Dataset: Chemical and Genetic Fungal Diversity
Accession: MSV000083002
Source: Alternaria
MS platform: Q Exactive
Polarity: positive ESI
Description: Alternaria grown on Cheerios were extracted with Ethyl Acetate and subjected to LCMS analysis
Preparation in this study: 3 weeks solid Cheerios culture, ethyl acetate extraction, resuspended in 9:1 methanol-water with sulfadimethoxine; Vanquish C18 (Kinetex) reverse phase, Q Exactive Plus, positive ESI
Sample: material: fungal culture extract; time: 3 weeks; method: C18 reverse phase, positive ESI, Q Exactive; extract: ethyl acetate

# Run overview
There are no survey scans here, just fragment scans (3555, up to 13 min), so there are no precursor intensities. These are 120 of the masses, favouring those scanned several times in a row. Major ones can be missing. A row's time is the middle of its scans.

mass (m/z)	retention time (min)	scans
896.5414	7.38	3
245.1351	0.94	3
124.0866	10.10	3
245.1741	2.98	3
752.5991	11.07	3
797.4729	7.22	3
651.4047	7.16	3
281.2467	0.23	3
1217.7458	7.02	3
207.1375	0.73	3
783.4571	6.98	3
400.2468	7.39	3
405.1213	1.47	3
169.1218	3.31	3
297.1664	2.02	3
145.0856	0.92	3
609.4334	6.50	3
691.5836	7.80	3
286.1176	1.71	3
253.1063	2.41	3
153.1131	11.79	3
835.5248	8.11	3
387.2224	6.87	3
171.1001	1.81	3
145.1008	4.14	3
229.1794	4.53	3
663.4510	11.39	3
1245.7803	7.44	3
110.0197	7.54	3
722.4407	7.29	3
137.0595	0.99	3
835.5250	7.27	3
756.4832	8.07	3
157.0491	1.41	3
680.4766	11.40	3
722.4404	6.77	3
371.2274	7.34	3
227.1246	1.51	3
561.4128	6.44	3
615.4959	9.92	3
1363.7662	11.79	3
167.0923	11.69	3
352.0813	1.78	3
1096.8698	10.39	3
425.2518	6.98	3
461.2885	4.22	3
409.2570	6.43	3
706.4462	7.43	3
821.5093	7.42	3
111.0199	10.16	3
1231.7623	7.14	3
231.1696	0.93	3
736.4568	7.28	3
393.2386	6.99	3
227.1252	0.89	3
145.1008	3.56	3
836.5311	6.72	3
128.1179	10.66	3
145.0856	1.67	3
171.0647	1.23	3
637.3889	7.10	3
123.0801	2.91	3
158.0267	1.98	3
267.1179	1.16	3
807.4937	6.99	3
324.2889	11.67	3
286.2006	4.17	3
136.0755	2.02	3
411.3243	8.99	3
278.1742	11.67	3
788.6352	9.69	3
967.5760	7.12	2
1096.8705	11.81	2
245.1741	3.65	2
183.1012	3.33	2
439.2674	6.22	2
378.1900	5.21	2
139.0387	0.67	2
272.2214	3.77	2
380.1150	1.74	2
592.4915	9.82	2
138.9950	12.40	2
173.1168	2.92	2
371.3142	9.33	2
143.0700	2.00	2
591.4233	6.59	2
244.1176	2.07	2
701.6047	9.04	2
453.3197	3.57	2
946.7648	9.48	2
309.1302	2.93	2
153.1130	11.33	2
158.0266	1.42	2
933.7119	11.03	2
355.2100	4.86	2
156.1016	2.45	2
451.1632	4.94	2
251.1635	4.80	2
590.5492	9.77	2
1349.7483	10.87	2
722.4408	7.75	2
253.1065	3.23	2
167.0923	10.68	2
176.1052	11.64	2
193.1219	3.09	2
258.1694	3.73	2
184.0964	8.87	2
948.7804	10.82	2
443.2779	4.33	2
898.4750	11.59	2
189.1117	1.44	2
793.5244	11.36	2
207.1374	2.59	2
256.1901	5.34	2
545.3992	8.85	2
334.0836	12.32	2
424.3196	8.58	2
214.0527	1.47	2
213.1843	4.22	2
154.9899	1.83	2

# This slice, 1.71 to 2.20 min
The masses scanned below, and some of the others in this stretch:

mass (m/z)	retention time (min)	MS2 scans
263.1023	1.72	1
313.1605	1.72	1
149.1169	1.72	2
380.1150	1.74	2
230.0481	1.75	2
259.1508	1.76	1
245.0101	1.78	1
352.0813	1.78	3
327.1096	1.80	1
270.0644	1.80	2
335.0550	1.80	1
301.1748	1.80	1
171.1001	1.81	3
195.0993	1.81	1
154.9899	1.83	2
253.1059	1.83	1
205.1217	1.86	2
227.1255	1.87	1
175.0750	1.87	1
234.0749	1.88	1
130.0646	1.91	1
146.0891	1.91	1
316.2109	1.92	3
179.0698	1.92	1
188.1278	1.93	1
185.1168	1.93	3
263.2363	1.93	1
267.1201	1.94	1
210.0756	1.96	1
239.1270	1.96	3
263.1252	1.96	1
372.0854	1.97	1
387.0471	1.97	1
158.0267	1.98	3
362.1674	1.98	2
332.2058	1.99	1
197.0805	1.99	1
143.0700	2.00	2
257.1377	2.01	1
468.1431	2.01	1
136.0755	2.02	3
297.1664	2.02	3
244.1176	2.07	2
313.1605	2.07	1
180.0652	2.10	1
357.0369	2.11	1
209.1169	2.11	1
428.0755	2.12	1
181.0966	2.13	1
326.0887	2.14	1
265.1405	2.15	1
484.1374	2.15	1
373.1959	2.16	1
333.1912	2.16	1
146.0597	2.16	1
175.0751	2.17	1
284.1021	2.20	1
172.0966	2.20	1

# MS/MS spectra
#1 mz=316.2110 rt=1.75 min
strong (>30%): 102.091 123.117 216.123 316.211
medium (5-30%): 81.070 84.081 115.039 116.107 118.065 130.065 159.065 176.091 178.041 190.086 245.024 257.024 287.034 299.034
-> Tentatively COC(=O)CCC(=O)OCCN1C(C)(C)CC(O)CC1(C)C or a related isomer (C16H29NO5, [M+H]+).
Annotated peaks:
81.070 C6H9+
84.081 C5H10N+
102.091 C5H12NO+
115.039 C5H7O3+
116.107 C6H14NO+
118.065 C8H8N+
123.117 C9H15+
130.065 C9H8N+
159.065 C7H11O4+
176.091 C7H14NO4+
216.123 C10H18NO4+
316.211 precursor
Chance of each structure for C16H29NO5 [M+H]+:
12% COC(=O)CCC(=O)OCCN1C(C)(C)CC(O)CC1(C)C
3% C=C(CC(=O)OC)OOCCN1C(C)(C)CC(O)CC1(C)C
85% none of these

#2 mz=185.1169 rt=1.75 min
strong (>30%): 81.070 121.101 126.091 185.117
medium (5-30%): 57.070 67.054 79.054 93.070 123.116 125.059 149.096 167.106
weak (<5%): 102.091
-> C10H17O3+; most likely C10H16O3 as [M+H]+. No structure assigned.
Annotated peaks:
57.070 C4H9+
67.054 C5H7+
79.054 C6H7+
81.070 C6H9+
93.070 C7H9+ (C3H8O3 lost)
123.116 C9H15+ (CH2O3 lost)
125.059 C7H9O2+ (C3H8O lost)
149.096 C10H13O+ (2 H2O lost)
167.106 C10H15O2+ (H2O lost)
185.117 precursor

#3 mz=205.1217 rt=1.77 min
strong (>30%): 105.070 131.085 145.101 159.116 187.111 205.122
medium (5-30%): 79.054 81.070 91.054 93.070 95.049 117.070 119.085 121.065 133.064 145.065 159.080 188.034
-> The ion is C13H17O2+.
Annotated peaks:
79.054 C6H7+
81.070 C6H9+
91.054 C7H7+
93.070 C7H9+
95.049 C6H7O+
105.070 C8H9+
117.070 C9H9+ (C4H8O2 lost)
119.085 C9H11+ (C4H6O2 lost)
121.065 C8H9O+ (C5H8O lost)
131.085 C10H11+ (C3H6O2 lost)
133.064 C9H9O+ (C4H8O lost)
145.065 C10H9O+ (C3H8O lost)
145.101 C11H13+ (C2H4O2 lost)
159.080 C11H11O+ (C2H6O lost)
159.116 C12H15+ (CH2O2 lost)
187.111 C13H15O+ (H2O lost)
205.122 precursor

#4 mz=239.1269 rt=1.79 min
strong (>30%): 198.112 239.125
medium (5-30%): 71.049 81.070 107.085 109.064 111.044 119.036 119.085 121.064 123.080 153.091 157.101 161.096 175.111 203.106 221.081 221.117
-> The ion is C13H19O4+.
Annotated peaks:
71.049 C4H7O+
81.070 C6H9+
107.085 C8H11+
109.064 C7H9O+
111.044 C6H7O2+
119.085 C9H11+
121.064 C8H9O+
123.080 C8H11O+
153.091 C9H13O2+ (C4H6O2 lost)
157.101 C12H13+
161.096 C11H13O+ (C2H6O3 lost)
175.111 C12H15O+ (CH2O2 + H2O lost)
203.106 C13H15O2+ (2 H2O lost)
221.117 C13H17O3+ (H2O lost)
239.125 precursor

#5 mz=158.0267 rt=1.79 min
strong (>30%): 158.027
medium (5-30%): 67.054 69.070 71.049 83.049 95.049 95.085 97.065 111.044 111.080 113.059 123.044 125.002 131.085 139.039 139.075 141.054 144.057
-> Tentative composition C6H8NO2S+. This spectrum alone may not be enough to confirm it.

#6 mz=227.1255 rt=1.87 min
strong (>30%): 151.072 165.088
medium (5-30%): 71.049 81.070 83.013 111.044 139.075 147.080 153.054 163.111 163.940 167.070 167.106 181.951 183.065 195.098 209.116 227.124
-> Neutral losses: CH4O to 195.098. Fragments with one fitting formula: 163.111 C11H15O+, 153.054 C8H9O3+, 71.049 C4H7O+.

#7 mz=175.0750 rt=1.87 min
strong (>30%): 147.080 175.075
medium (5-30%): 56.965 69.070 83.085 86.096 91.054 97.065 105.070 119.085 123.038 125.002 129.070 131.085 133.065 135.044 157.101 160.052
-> Neutral losses: CO to 147.080, C2H2O to 133.065, CO2 to 131.085, CH2O2 to 129.070. Fragments with one fitting formula: 131.085 C10H11+, 129.070 C10H9+, 119.085 C9H11+, 105.070 C8H9+, 97.065 C6H9O+, 91.054 C7H7+, 86.096 C5H12N+, 69.070 C5H9+. Possible markers: 91.054 (benzyl or tropylium), 86.096 (leucine or isoleucine immonium).

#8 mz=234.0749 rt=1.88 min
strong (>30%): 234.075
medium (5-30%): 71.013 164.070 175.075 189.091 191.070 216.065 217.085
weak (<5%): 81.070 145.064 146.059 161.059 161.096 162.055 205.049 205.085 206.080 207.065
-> C12H12NO4+; most likely C12H11NO4 as [M+H]+. No structure assigned.
Annotated peaks:
71.013 C3H3O2+
81.070 C6H9+
145.064 C10H9O+ (C2H3NO3 lost)
146.059 C9H8NO+ (C3H4O3 lost)
161.059 C10H9O2+ (C2H3NO2 lost)
162.055 C9H8NO2+ (C3H4O2 lost)
164.070 C9H10NO2+ (C3H2O2 lost)
175.075 C11H11O2+ (CHNO2 lost)
191.070 C11H11O3+ (HNCO lost)
205.049 C11H9O4+ (CH3N lost)
207.065 C11H11O4+ (HCN lost)
216.065 C12H10NO3+ (H2O lost)
234.075 precursor

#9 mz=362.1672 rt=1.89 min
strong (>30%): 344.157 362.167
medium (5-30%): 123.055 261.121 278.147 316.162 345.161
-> C16H25N3NaO5+; most likely C16H25N3O5 as [M+Na]+. No structure assigned.
Annotated peaks:
123.055 C6H7N2O+
261.121 C12H18N2NaO3+
278.147 C12H21N3NaO3+ (C4H4O2 lost)
316.162 C15H23N3NaO3+ (CH2O2 lost)
344.157 C16H23N3NaO4+ (H2O lost)
362.167 precursor

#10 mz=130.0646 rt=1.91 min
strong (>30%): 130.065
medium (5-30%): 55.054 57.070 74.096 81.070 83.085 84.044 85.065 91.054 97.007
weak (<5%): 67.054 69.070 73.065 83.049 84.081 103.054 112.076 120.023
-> Tentative composition C9H8N+. This spectrum alone may not be enough to confirm it.

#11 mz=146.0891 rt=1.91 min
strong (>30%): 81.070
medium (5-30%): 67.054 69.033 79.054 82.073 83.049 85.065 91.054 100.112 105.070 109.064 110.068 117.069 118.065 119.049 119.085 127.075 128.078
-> C7H13O3+; most likely C7H12O3 as [M+H]+. No structure assigned. What was isolated is the M+1 isotope of that ion.

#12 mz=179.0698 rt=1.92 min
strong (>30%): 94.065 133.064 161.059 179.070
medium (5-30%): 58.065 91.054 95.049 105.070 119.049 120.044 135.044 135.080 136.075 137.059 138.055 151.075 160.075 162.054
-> C10H11O3+; most likely C10H10O3 as [M+H]+. No structure assigned.
Annotated peaks:
91.054 C7H7+ (C3H4O3 lost)
95.049 C6H7O+ (C4H4O2 lost)
105.070 C8H9+ (C2H2O3 lost)
119.049 C8H7O+ (C2H4O2 lost)
133.064 C9H9O+ (CH2O2 lost)
135.044 C8H7O2+ (C2H4O lost)
135.080 C9H11O+ (CO2 lost)
137.059 C8H9O2+ (C2H2O lost)
151.075 C9H11O2+ (CO lost)
161.059 C10H9O2+ (H2O lost)
179.070 precursor

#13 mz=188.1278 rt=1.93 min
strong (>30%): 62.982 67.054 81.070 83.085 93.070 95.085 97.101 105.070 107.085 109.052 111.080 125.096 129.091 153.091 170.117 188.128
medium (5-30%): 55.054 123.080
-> The ion is C9H18NO3+.
Annotated peaks:
55.054 C4H7+
67.054 C5H7+
81.070 C6H9+
83.085 C6H11+
93.070 C7H9+
95.085 C7H11+ (C2H7NO3 lost)
97.101 C7H13+ (C2H5NO3 lost)
105.070 C8H9+
107.085 C8H11+
111.080 C7H11O+ (C2H7NO2 lost)
123.080 C8H11O+
125.096 C8H13O+ (CH5NO2 lost)
129.091 C7H13O2+ (C2H5NO lost)
153.091 C9H13O2+ (H2O + NH3 lost)
170.117 C9H16NO2+ (H2O lost)
188.128 precursor

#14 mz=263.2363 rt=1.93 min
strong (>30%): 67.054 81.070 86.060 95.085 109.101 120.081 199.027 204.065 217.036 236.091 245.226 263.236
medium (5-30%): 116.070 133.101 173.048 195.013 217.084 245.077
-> Neutral losses: H2O to 245.226. Fragments with one fitting formula: 133.101 C10H13+, 109.101 C8H13+, 95.085 C7H11+, 81.070 C6H9+, 67.054 C5H7+.

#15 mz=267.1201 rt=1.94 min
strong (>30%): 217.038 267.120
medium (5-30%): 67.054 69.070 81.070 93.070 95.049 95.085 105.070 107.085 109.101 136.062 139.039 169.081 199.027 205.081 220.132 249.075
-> C12H20NaO5+; most likely C12H20O5 as [M+Na]+. No structure assigned. A better scan would help confirm this.
Annotated peaks:
67.054 C5H7+
69.070 C5H9+
81.070 C6H9+
93.070 C7H9+
95.049 C6H7O+
95.085 C7H11+
105.070 C8H9+
107.085 C8H11+
109.101 C8H13+
139.039 C7H7O3+
267.120 precursor

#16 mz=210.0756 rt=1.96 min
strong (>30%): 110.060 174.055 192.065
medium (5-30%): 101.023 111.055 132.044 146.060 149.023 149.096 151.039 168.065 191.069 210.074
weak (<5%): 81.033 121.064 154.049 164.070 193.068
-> C10H12NO4+; most likely C10H11NO4 as [M+H]+. No structure assigned.
Annotated peaks:
81.033 C5H5O+
101.023 C4H5O3+
110.060 C6H8NO+
121.064 C8H9O+ (C2H3NO3 lost)
132.044 C8H6NO+ (C2H6O3 lost)
146.060 C9H8NO+ (CH2O2 + H2O lost)
149.023 C8H5O3+ (C2H7NO lost)
151.039 C8H7O3+ (C2H5NO lost)
154.049 C7H8NO3+ (C3H4O lost)
164.070 C9H10NO2+ (CH2O2 lost)
168.065 C8H10NO3+ (C2H2O lost)
174.055 C10H8NO2+ (2 H2O lost)
192.065 C10H10NO3+ (H2O lost)
210.074 precursor
Chance of each structure for C10H11NO4 [M+H]+:
38% 4-(2-hydroxyanilino)-4-oxobutanoic acid, O=C(O)CCC(=O)Nc1ccccc1O
6% 4-(2-amino-5-hydroxyphenyl)-4-oxobutanoic acid, Nc1ccc(O)cc1C(=O)CCC(=O)O
56% none of these

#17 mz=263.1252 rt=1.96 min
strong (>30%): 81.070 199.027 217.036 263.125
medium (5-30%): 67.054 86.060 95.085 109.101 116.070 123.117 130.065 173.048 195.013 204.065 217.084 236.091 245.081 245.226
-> Neutral losses: C2H6O to 217.084. Fragments with one fitting formula: 130.065 C9H8N+, 123.117 C9H15+, 116.070 C5H10NO2+, 109.101 C8H13+, 95.085 C7H11+, 86.060 C4H8NO+, 81.070 C6H9+, 67.054 C5H7+. Possible markers: 130.065 (indole methylene).

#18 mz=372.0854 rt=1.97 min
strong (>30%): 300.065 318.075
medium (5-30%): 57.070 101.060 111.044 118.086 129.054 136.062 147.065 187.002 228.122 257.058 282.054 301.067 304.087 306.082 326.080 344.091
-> Neutral losses: CO to 344.091, CH2O2 to 326.080. Candidate ion formulas, none certain: C22H14NO5+, score 0.79; C14H18N3O7S+, score 0.20. Assuming C22H14NO5+: peaks explained: 344.091 C21H14NO4+, 326.080 C21H12NO3+, 318.075 C19H12NO4+, 300.065 C19H10NO3+.

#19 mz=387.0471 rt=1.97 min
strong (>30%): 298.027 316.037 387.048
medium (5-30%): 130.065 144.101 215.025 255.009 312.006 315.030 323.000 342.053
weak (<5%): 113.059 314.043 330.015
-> Fragments with one fitting formula: 144.101 C7H14NO2+, 130.065 C9H8N+. Possible markers: 130.065 (indole methylene).

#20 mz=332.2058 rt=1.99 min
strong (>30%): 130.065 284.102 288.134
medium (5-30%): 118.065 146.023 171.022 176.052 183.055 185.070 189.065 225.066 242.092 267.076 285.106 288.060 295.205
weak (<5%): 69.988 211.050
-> Tentative composition C16H30NO6+. A better scan would help confirm this.

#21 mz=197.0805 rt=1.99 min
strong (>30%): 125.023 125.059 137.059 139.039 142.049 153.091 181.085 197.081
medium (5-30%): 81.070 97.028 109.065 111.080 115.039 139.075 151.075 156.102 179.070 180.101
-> The ion is C10H13O4+.
Annotated peaks:
81.070 C6H9+
97.028 C5H5O2+
109.065 C7H9O+ (C3H4O3 lost)
111.080 C7H11O+ (C3H2O3 lost)
115.039 C5H7O3+ (C5H6O lost)
125.023 C6H5O3+ (C4H8O lost)
125.059 C7H9O2+ (C3H4O2 lost)
137.059 C8H9O2+ (C2H4O2 lost)
139.039 C7H7O3+ (C3H6O lost)
139.075 C8H11O2+ (C2H2O2 lost)
151.075 C9H11O2+ (CH2O2 lost)
153.091 C9H13O2+ (CO2 lost)
179.070 C10H11O3+ (H2O lost)
197.081 precursor

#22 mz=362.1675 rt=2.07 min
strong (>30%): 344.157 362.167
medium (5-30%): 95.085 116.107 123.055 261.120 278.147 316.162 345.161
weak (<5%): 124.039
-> C16H25N3NaO5+; most likely C16H25N3O5 as [M+Na]+. No structure assigned. Class: Carboxylic acids and derivatives.
Annotated peaks:
95.085 C7H11+
116.107 C6H14NO+
123.055 C6H7N2O+
124.039 C6H6NO2+
261.120 C12H18N2NaO3+
278.147 C12H21N3NaO3+ (C4H4O2 lost)
316.162 C15H23N3NaO3+ (CH2O2 lost)
344.157 C16H23N3NaO4+ (H2O lost)
362.167 precursor

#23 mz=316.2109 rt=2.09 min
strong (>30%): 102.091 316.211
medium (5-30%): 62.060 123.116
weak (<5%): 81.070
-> C16H30NO5+; most likely C16H29NO5 as [M+H]+. No structure assigned. Class: Fatty Acyls.
Annotated peaks:
62.060 C2H8NO+
81.070 C6H9+
102.091 C5H12NO+
123.116 C9H15+
316.211 precursor
Chance of each structure for C16H29NO5 [M+H]+:
11% COC(=O)CCC(=O)OCCN1C(C)(C)CC(O)CC1(C)C
3% CC1(C)CC(OC(=O)CCCC(=O)O)CC(C)(C)N1CCO (in silico)
3% COC(=O)CCC(=O)OC1CC(C)(C)N(CCO)C(C)(C)C1 (in silico)
83% none of these

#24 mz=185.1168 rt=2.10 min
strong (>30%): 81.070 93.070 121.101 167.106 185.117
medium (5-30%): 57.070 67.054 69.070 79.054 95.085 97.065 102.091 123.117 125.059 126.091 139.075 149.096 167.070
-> C10H17O3+; most likely C10H16O3 as [M+H]+. No structure assigned.
Annotated peaks:
57.070 C4H9+
67.054 C5H7+
69.070 C5H9+
79.054 C6H7+
81.070 C6H9+
93.070 C7H9+ (C3H8O3 lost)
95.085 C7H11+ (C3H6O3 lost)
97.065 C6H9O+ (C4H8O2 lost)
123.117 C9H15+ (CH2O3 lost)
125.059 C7H9O2+ (C3H8O lost)
139.075 C8H11O2+ (C2H6O lost)
149.096 C10H13O+ (2 H2O lost)
167.106 C10H15O2+ (H2O lost)
185.117 precursor

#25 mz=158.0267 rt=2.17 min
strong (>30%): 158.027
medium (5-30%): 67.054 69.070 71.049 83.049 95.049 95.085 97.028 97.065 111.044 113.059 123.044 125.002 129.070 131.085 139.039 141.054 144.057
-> Tentative composition C6H8NO2S+. This spectrum alone may not be enough to confirm it.

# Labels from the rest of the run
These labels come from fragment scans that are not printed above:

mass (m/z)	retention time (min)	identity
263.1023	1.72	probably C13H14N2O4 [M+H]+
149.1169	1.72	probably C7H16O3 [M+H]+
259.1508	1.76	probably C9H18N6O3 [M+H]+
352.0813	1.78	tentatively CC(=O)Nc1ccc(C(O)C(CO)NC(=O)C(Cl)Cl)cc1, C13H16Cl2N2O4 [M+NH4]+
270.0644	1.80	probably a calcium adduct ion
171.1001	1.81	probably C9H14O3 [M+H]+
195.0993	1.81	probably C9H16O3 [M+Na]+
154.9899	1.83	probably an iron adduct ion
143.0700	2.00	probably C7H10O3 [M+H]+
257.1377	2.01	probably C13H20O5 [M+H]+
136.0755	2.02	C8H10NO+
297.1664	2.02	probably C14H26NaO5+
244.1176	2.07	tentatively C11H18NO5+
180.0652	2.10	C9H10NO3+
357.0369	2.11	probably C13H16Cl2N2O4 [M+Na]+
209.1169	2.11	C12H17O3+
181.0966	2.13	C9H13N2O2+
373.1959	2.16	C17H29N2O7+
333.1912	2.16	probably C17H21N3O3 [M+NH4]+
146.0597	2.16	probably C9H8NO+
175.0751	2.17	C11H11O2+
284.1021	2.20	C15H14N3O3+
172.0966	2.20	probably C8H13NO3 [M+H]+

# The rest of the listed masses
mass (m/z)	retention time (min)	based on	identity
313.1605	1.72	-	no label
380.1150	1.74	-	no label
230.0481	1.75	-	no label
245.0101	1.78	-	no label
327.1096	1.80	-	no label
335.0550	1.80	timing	probably [M+H]+ of the molecule that gives 352.0813 (tentatively CC(=O)Nc1ccc(C(O)C(CO)NC(=O)C(Cl)Cl)cc1)
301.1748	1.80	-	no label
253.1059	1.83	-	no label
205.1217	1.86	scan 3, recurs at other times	C13H17O2+ (perhaps background, or a peak's tail)
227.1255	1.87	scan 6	no label
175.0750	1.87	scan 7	no label
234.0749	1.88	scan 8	probably C12H11NO4 [M+H]+
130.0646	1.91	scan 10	tentatively C9H8N+
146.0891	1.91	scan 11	perhaps an isotope peak of C7H13O3+
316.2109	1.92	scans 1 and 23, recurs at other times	tentatively COC(=O)CCC(=O)OCCN1C(C)(C)CC(O)CC1(C)C or an isomer, C16H29NO5 [M+H]+, usually a lab contaminant (perhaps background, or a peak's tail)
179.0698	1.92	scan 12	probably C10H10O3 [M+H]+
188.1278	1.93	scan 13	C9H18NO3+
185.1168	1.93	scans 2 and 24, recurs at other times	probably C10H16O3 [M+H]+ (perhaps background, or a peak's tail)
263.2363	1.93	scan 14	no label
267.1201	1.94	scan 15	probably C12H20O5 [M+Na]+
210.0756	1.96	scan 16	probably C10H11NO4 [M+H]+
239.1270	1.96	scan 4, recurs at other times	C13H19O4+ (perhaps background, or a peak's tail)
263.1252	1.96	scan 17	no label
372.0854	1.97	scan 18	no label
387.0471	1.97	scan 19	no label
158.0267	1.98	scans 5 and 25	tentatively C6H8NO2S+
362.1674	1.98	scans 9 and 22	probably C16H25N3O5 [M+Na]+
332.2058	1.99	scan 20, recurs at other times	tentatively C16H30NO6+ (perhaps background, or a peak's tail)
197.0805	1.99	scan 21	C10H13O4+
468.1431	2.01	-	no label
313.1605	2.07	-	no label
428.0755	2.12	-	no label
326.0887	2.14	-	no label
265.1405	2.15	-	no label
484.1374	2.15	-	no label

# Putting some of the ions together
- At 1.78 min, 2 masses probably come from one molecule, tentatively CC(=O)Nc1ccc(C(O)C(CO)NC(=O)C(Cl)Cl)cc1 (C13H16Cl2N2O4): 352.0813 [M+NH4]+ and 335.0550 [M+H]+.